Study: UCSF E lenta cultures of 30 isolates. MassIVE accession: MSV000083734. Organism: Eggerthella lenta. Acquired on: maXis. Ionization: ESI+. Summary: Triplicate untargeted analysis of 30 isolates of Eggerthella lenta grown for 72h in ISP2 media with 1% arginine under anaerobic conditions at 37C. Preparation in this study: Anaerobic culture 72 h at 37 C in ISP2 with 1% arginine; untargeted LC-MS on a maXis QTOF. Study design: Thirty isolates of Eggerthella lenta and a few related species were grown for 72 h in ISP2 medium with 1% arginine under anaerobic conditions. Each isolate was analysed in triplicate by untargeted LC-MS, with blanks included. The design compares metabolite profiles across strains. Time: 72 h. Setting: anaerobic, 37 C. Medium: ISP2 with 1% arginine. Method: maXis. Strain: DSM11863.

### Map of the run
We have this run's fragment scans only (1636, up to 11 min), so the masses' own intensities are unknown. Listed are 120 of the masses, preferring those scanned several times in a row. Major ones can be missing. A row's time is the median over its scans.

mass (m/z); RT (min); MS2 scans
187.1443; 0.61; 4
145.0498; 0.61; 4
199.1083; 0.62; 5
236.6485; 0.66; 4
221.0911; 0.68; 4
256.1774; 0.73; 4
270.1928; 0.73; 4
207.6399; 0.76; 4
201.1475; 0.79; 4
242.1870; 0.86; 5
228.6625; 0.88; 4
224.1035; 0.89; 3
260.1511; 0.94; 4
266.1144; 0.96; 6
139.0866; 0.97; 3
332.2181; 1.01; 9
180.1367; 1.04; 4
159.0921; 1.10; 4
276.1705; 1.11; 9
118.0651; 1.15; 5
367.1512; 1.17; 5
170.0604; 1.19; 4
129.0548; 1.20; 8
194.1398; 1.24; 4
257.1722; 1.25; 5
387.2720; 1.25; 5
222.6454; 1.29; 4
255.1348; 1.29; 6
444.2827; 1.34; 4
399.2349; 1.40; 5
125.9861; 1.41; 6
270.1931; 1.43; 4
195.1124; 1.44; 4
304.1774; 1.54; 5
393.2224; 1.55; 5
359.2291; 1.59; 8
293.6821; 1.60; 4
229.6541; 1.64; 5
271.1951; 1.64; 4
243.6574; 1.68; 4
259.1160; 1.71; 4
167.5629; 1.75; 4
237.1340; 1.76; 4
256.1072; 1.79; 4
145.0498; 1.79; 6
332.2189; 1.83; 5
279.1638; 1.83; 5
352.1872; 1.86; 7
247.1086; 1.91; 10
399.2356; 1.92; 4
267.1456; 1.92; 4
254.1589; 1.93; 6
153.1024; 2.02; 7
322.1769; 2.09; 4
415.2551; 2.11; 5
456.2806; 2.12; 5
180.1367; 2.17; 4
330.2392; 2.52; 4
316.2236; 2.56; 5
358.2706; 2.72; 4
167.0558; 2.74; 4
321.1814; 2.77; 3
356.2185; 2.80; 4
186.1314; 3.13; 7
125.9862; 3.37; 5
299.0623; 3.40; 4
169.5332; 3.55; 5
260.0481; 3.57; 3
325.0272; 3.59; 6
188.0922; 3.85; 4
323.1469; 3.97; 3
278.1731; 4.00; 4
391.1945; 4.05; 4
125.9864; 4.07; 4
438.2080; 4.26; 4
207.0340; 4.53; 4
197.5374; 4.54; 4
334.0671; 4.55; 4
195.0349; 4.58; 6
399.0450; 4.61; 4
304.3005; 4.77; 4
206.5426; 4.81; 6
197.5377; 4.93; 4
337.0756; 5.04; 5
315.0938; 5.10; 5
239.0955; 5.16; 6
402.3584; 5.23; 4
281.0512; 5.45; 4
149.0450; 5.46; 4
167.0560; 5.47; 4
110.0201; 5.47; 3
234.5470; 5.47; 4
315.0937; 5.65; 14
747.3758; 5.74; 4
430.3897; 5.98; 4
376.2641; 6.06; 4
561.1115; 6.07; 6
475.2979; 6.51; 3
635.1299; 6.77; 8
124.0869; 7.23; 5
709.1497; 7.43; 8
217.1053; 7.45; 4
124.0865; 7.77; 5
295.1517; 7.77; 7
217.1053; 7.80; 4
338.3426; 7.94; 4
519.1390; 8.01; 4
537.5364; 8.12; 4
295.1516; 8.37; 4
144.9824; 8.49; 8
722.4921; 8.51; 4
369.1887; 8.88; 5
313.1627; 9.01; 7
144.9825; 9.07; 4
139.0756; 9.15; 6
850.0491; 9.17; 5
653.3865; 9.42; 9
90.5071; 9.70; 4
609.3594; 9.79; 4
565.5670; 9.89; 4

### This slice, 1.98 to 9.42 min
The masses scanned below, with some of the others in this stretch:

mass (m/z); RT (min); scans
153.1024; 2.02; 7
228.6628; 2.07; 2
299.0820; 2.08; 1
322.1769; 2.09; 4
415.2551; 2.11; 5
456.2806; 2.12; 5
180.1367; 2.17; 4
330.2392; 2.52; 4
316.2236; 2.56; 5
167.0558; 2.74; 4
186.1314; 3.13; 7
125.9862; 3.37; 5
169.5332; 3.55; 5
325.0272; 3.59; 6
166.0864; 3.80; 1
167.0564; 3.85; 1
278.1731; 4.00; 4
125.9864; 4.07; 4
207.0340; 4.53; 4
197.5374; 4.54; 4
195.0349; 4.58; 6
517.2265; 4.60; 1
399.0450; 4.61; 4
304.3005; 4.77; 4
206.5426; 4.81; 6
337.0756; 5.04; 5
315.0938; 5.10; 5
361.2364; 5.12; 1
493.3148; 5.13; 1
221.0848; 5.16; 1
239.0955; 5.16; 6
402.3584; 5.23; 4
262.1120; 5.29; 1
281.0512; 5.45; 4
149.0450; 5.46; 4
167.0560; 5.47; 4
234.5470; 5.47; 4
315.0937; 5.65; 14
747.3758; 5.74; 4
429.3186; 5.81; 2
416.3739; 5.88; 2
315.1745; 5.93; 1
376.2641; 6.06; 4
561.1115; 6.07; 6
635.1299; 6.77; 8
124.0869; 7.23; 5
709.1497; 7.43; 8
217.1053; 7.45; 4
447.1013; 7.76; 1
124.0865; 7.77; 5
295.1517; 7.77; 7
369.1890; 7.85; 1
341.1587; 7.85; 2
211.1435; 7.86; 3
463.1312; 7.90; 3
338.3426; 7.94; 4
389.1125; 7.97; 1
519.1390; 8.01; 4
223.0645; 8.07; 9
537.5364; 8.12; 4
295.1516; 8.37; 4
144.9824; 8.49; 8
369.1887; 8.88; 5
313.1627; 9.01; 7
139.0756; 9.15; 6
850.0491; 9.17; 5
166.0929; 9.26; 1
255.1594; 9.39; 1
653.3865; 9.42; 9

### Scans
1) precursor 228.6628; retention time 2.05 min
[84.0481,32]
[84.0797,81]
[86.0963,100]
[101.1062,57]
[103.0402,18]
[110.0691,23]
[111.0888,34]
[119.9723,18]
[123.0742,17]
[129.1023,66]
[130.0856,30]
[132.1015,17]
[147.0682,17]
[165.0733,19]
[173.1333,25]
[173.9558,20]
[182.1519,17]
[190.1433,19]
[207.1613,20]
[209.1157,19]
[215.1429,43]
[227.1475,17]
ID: No confident formula. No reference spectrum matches.

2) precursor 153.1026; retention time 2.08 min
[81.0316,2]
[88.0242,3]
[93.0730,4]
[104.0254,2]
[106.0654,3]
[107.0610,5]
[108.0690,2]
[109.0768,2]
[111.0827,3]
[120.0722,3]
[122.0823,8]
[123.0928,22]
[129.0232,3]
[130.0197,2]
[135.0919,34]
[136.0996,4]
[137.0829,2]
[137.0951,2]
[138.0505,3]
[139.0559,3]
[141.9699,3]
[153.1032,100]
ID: Mass differences fit H2O to 135.0919, CH2O to 123.0928, C2H6O to 107.0610. Fragments: 135.0919 C8H11N2+, 123.0928 C7H11N2+. C8H13N2O+; most likely C8H12N2O as [M+H]+. No structure assigned.
Chance of each structure for C8H12N2O [M+H]+:
  Cc1cnc(CCO)c(C)n1 (in silico), p=0.04
  CCc1cnc(CCO)cn1 (in silico), p=0.04
  CCc1cncc(CCO)n1 (in silico), p=0.03
  none of these, p=0.89

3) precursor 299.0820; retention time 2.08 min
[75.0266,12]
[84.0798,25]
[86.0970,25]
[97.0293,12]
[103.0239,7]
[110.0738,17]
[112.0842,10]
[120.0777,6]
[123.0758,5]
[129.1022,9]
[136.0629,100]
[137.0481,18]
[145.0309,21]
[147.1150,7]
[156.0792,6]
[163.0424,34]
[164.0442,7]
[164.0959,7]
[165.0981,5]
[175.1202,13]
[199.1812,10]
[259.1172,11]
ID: Fragments: 163.0424 C6H11O3S+, 86.0970 C5H12N+, 75.0266 C3H7S+. Likely 5'-Methylthioinosine, CSCC1OC(n2cnc3c(=O)[nH]cnc32)C(O)C1O or a close isomer (C11H14N4O4S, [M+H]+).
Chance of each structure for C11H14N4O4S [M+H]+:
  5'-Methylthioinosine, CSCC1OC(n2cnc3c(=O)[nH]cnc32)C(O)C1O, p=0.32
  none of these, p=0.68

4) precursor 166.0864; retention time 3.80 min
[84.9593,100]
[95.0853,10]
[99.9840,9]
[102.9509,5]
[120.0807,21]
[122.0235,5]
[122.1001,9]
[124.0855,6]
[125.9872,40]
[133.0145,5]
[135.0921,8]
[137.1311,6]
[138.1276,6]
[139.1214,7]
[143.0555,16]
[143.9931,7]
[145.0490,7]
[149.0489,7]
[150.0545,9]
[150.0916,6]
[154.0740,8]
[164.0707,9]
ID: Mass differences fit CH2O2 to 120.0807. Fragment formulas: 120.0807 C8H10N+, 95.0853 C7H11+. C9H12NO2+; most likely C9H11NO2 as [M+H]+. No structure assigned. Much of the strong signal is not assigned to this ion.

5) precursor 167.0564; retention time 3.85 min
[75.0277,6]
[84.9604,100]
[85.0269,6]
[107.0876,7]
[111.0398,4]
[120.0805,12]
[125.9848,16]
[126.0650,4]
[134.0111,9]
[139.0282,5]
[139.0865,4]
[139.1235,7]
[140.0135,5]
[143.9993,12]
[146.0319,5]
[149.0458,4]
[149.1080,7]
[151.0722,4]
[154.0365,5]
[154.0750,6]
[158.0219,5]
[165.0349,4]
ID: No confident formula. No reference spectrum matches.

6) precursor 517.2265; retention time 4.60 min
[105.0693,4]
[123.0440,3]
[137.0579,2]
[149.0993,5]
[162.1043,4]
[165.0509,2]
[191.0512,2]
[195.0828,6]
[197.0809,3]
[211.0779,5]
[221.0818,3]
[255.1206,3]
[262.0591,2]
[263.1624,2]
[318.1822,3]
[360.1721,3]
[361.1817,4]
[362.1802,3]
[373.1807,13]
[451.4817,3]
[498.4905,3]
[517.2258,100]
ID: Low-mass fragments fit 105.0693 C8H9+. No confident formula. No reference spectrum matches.

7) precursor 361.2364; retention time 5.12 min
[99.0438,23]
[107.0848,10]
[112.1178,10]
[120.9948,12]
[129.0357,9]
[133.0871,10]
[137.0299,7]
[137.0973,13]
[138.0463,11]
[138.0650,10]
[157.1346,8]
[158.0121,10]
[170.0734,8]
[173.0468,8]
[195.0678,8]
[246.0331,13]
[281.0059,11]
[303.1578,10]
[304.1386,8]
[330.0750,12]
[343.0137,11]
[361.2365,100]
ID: Low-mass fragments fit 157.1346 C8H17N2O+, 137.0973 C9H13O+, 133.0871 C6H13O3+. Commonly read as 133.0871 (polyethylene glycol unit), though other structures fit. No confident formula. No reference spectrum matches.

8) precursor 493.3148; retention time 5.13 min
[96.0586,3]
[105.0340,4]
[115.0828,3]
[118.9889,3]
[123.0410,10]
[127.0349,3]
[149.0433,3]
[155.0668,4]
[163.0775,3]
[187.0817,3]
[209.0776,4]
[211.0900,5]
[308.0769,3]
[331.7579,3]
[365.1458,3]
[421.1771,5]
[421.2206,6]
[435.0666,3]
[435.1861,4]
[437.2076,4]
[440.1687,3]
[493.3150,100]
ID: No confident formula. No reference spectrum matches.

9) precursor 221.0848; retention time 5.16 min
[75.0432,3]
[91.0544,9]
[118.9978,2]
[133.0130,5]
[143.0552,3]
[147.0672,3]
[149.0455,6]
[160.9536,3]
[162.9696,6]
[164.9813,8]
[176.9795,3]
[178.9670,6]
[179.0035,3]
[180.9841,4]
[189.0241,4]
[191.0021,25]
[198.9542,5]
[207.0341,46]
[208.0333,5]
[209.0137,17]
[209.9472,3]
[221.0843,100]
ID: Likely siloxane background ion.

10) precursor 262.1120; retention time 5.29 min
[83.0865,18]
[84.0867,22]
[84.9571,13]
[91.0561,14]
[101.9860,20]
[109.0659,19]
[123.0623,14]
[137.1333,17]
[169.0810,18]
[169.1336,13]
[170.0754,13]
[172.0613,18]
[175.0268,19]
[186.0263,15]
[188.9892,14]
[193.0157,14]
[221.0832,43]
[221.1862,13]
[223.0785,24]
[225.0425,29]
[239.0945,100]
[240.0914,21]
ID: Low-mass fragments fit 137.1333 C10H17+, 109.0659 C7H9O+, 83.0865 C6H11+. No confident formula. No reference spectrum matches.

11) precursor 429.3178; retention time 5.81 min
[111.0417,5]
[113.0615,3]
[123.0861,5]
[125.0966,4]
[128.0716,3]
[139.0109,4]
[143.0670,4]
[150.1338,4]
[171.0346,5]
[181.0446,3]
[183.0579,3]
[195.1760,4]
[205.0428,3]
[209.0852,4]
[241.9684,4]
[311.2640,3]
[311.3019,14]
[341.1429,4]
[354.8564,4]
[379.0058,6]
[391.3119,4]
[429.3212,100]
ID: Low-mass fragments fit 128.0716 C6H10NO2+, 125.0966 C8H13O+. No confident formula. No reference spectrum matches.

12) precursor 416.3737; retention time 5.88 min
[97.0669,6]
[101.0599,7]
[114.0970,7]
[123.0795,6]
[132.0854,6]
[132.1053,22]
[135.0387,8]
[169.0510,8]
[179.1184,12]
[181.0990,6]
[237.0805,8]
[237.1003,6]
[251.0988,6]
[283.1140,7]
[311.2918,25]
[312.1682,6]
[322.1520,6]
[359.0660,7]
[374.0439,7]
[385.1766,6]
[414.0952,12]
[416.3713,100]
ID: Ion formula probably C24H50NO4+. A better scan would help confirm this.

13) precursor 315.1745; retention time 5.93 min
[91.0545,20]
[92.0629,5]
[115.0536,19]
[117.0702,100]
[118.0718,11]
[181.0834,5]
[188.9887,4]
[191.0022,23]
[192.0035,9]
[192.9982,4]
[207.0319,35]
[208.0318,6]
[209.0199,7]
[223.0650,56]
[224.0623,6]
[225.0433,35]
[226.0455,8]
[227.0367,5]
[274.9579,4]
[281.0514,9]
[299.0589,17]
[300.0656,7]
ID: Likely metal adduct ion.

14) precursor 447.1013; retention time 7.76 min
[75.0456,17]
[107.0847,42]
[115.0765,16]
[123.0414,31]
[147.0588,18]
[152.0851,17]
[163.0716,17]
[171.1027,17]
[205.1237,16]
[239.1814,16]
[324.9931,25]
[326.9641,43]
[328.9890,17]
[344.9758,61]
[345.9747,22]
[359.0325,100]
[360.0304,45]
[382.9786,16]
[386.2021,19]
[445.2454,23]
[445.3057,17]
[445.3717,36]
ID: Low-mass fragments fit 171.1027 C9H15O3+, 115.0765 C6H11O2+. No confident formula. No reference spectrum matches.

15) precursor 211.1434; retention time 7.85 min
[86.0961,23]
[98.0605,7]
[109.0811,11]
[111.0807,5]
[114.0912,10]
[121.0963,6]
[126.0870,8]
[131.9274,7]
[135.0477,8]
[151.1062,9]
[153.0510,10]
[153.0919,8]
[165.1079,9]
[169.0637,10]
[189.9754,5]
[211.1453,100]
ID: Ion formula probably C11H19N2O2+. A better scan would help confirm this.

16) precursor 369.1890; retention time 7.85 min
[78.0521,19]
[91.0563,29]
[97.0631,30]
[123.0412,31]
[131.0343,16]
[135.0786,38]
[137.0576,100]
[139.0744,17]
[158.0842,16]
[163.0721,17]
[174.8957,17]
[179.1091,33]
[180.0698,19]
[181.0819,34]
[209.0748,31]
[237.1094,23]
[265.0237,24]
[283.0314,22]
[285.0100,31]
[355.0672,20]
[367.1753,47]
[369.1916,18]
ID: Ion formula probably C19H29O7+. The call may need more than this one scan. Much of the strong signal is not assigned to this ion.

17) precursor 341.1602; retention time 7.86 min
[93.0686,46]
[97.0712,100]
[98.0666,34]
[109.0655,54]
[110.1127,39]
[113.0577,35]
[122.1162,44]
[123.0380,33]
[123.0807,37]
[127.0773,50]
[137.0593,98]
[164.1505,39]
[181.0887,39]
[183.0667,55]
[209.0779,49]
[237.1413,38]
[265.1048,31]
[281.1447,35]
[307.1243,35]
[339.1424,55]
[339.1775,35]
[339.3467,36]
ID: Low-mass fragments fit 109.0655 C7H9O+. No confident formula. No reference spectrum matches.

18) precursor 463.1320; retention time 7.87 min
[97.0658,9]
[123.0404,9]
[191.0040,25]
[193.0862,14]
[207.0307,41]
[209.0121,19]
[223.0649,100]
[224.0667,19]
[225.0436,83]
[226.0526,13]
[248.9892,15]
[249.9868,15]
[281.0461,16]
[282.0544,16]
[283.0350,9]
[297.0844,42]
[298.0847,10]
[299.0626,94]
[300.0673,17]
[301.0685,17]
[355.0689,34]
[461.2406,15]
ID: Likely siloxane background ion.

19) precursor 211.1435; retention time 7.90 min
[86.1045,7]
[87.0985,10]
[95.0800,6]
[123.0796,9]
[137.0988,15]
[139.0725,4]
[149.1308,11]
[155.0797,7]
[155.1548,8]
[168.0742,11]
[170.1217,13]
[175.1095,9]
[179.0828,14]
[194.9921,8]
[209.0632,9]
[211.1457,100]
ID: Mass differences fit C4H8 to 155.0797. Ion formula probably C11H19N2O2+. A better scan would help confirm this.

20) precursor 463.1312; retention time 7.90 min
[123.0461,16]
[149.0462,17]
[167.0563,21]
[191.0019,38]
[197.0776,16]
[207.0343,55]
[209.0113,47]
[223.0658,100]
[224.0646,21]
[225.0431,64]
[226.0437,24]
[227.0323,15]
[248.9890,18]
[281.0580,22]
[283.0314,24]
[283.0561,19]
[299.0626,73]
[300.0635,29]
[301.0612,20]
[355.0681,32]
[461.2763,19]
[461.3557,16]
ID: Likely siloxane background ion.

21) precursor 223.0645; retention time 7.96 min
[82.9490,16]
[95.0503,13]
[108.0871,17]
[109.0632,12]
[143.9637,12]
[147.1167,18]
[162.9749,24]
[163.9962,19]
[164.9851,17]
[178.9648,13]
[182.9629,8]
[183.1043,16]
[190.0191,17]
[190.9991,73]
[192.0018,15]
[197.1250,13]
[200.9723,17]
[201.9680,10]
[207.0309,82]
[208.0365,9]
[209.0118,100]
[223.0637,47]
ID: Low-mass fragments fit 95.0503 C6H7O+. No confident formula. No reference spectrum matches.

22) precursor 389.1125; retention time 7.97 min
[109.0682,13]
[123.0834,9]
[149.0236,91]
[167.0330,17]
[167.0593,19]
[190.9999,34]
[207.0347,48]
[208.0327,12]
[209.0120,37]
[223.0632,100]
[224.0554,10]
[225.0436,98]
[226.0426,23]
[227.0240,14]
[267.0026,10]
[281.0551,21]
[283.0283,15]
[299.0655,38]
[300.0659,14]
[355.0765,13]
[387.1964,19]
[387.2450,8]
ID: No confident formula. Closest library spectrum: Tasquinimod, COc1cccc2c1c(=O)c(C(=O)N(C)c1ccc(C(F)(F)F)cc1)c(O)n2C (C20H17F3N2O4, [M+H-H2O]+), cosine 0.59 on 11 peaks; too weak to name it.

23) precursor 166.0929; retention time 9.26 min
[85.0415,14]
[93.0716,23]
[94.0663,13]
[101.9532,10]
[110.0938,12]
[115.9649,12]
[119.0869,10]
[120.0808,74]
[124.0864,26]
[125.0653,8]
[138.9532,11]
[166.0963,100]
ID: No confident formula. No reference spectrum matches.

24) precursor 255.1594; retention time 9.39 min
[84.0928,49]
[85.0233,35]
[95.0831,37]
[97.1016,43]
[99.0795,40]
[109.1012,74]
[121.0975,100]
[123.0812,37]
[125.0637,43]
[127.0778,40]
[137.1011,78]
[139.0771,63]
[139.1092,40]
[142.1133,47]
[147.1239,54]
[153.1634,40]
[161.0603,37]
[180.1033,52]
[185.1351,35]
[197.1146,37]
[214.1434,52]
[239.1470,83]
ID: Mass differences fit C6H10O4 to 109.1012. Low-mass fragments fit 153.1634 C11H21+, 147.1239 C5H15N4O+, 123.0812 C8H11O+, 109.1012 C8H13+, 97.1016 C7H13+. No confident formula. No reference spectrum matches.

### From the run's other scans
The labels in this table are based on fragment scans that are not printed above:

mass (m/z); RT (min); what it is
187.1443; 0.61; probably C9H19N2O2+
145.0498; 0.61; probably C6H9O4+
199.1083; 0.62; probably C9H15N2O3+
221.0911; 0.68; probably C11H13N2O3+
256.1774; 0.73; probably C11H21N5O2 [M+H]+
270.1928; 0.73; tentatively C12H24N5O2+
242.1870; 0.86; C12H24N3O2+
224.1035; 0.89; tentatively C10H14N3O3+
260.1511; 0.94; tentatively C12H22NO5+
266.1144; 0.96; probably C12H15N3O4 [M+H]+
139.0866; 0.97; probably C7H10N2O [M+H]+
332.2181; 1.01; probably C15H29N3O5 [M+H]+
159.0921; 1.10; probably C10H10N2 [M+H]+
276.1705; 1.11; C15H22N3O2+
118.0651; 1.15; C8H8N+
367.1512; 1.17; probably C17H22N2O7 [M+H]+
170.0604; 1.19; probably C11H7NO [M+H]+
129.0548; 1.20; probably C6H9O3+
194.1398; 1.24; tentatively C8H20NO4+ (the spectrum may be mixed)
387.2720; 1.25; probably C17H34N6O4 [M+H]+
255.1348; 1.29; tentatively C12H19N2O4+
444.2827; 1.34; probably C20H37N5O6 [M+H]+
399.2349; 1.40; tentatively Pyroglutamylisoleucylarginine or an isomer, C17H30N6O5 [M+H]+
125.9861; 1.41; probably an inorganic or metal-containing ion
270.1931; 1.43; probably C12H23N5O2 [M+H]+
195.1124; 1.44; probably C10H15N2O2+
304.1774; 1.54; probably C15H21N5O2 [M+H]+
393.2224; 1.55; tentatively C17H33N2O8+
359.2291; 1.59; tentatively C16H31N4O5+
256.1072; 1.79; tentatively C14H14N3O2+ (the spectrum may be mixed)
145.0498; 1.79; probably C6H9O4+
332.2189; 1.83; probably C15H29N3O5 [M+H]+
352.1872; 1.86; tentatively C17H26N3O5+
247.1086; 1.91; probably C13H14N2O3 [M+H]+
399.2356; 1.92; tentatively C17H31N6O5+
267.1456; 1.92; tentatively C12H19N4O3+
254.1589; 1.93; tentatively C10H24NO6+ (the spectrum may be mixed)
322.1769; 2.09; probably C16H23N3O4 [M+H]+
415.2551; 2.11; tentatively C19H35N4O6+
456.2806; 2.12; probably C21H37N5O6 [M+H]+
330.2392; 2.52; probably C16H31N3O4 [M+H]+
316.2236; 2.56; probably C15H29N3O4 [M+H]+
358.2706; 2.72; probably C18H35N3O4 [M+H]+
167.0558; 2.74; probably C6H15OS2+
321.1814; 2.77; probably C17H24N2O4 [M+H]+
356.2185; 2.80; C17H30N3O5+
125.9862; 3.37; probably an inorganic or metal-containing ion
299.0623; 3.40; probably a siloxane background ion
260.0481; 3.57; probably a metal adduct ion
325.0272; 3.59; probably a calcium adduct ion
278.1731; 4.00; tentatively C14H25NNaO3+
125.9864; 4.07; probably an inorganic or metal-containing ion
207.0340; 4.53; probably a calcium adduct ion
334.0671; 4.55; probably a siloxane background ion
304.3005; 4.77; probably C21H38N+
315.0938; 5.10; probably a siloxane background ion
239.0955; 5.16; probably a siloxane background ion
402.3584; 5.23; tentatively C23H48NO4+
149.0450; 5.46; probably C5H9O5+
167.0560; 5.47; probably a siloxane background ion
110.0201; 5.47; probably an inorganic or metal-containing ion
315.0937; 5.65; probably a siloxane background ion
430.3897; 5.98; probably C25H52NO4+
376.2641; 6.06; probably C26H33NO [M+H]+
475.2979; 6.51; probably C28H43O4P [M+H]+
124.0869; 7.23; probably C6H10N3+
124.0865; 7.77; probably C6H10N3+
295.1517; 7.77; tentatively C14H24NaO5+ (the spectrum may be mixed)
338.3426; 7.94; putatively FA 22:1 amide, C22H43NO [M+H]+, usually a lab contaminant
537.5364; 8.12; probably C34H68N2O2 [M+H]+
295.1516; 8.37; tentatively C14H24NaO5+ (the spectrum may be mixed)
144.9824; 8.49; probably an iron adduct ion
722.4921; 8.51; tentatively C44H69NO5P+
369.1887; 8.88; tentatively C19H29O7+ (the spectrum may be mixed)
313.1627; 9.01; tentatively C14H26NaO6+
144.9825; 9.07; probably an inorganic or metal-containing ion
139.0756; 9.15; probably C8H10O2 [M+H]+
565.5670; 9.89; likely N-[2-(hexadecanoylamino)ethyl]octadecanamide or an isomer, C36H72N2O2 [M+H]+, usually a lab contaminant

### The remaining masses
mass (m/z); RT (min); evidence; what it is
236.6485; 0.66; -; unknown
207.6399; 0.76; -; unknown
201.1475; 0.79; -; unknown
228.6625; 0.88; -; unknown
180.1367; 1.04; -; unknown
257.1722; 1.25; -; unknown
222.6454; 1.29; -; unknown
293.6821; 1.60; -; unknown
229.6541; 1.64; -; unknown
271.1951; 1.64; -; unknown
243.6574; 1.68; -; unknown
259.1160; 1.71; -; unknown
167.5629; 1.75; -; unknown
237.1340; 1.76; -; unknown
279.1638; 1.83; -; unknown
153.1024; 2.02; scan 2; probably C8H12N2O [M+H]+
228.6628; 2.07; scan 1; unknown
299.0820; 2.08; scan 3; likely 5'-Methylthioinosine or an isomer, C11H14N4O4S [M+H]+
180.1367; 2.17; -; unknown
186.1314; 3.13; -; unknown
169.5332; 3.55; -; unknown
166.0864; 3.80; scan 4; probably C9H11NO2 [M+H]+ (the spectrum may be mixed)
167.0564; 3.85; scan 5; unknown
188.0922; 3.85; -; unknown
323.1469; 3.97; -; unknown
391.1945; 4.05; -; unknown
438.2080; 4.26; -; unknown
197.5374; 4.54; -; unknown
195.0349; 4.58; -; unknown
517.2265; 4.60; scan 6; unknown
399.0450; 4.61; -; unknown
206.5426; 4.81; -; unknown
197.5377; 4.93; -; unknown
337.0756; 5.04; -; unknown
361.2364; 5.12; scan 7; unknown
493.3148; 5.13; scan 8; unknown
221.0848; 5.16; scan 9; probably a siloxane background ion
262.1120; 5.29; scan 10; unknown
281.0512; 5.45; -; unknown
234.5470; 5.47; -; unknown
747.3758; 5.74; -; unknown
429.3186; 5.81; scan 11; unknown
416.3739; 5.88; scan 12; tentatively C24H50NO4+
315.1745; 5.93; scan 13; probably a metal adduct ion
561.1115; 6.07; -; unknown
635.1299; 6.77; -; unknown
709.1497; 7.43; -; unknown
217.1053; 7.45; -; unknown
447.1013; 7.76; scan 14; unknown
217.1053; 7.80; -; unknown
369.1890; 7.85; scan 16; tentatively C19H29O7+ (the spectrum may be mixed)
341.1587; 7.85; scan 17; unknown
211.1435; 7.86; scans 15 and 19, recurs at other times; tentatively C11H19N2O2+ (perhaps background, or a peak's tail)
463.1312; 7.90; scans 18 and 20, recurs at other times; probably a siloxane background ion (perhaps background, or a peak's tail)
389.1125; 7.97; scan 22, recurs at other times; unknown (perhaps background, or a peak's tail)
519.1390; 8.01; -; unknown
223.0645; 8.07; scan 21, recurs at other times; unknown (perhaps background, or a peak's tail)
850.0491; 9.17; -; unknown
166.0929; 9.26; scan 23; unknown
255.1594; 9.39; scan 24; unknown
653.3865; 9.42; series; probably a PEG-type polymer or detergent, in a series 44.026 Da apart in neutral mass
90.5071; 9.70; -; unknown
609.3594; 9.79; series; probably a PEG-type polymer or detergent, in a series 44.026 Da apart in neutral mass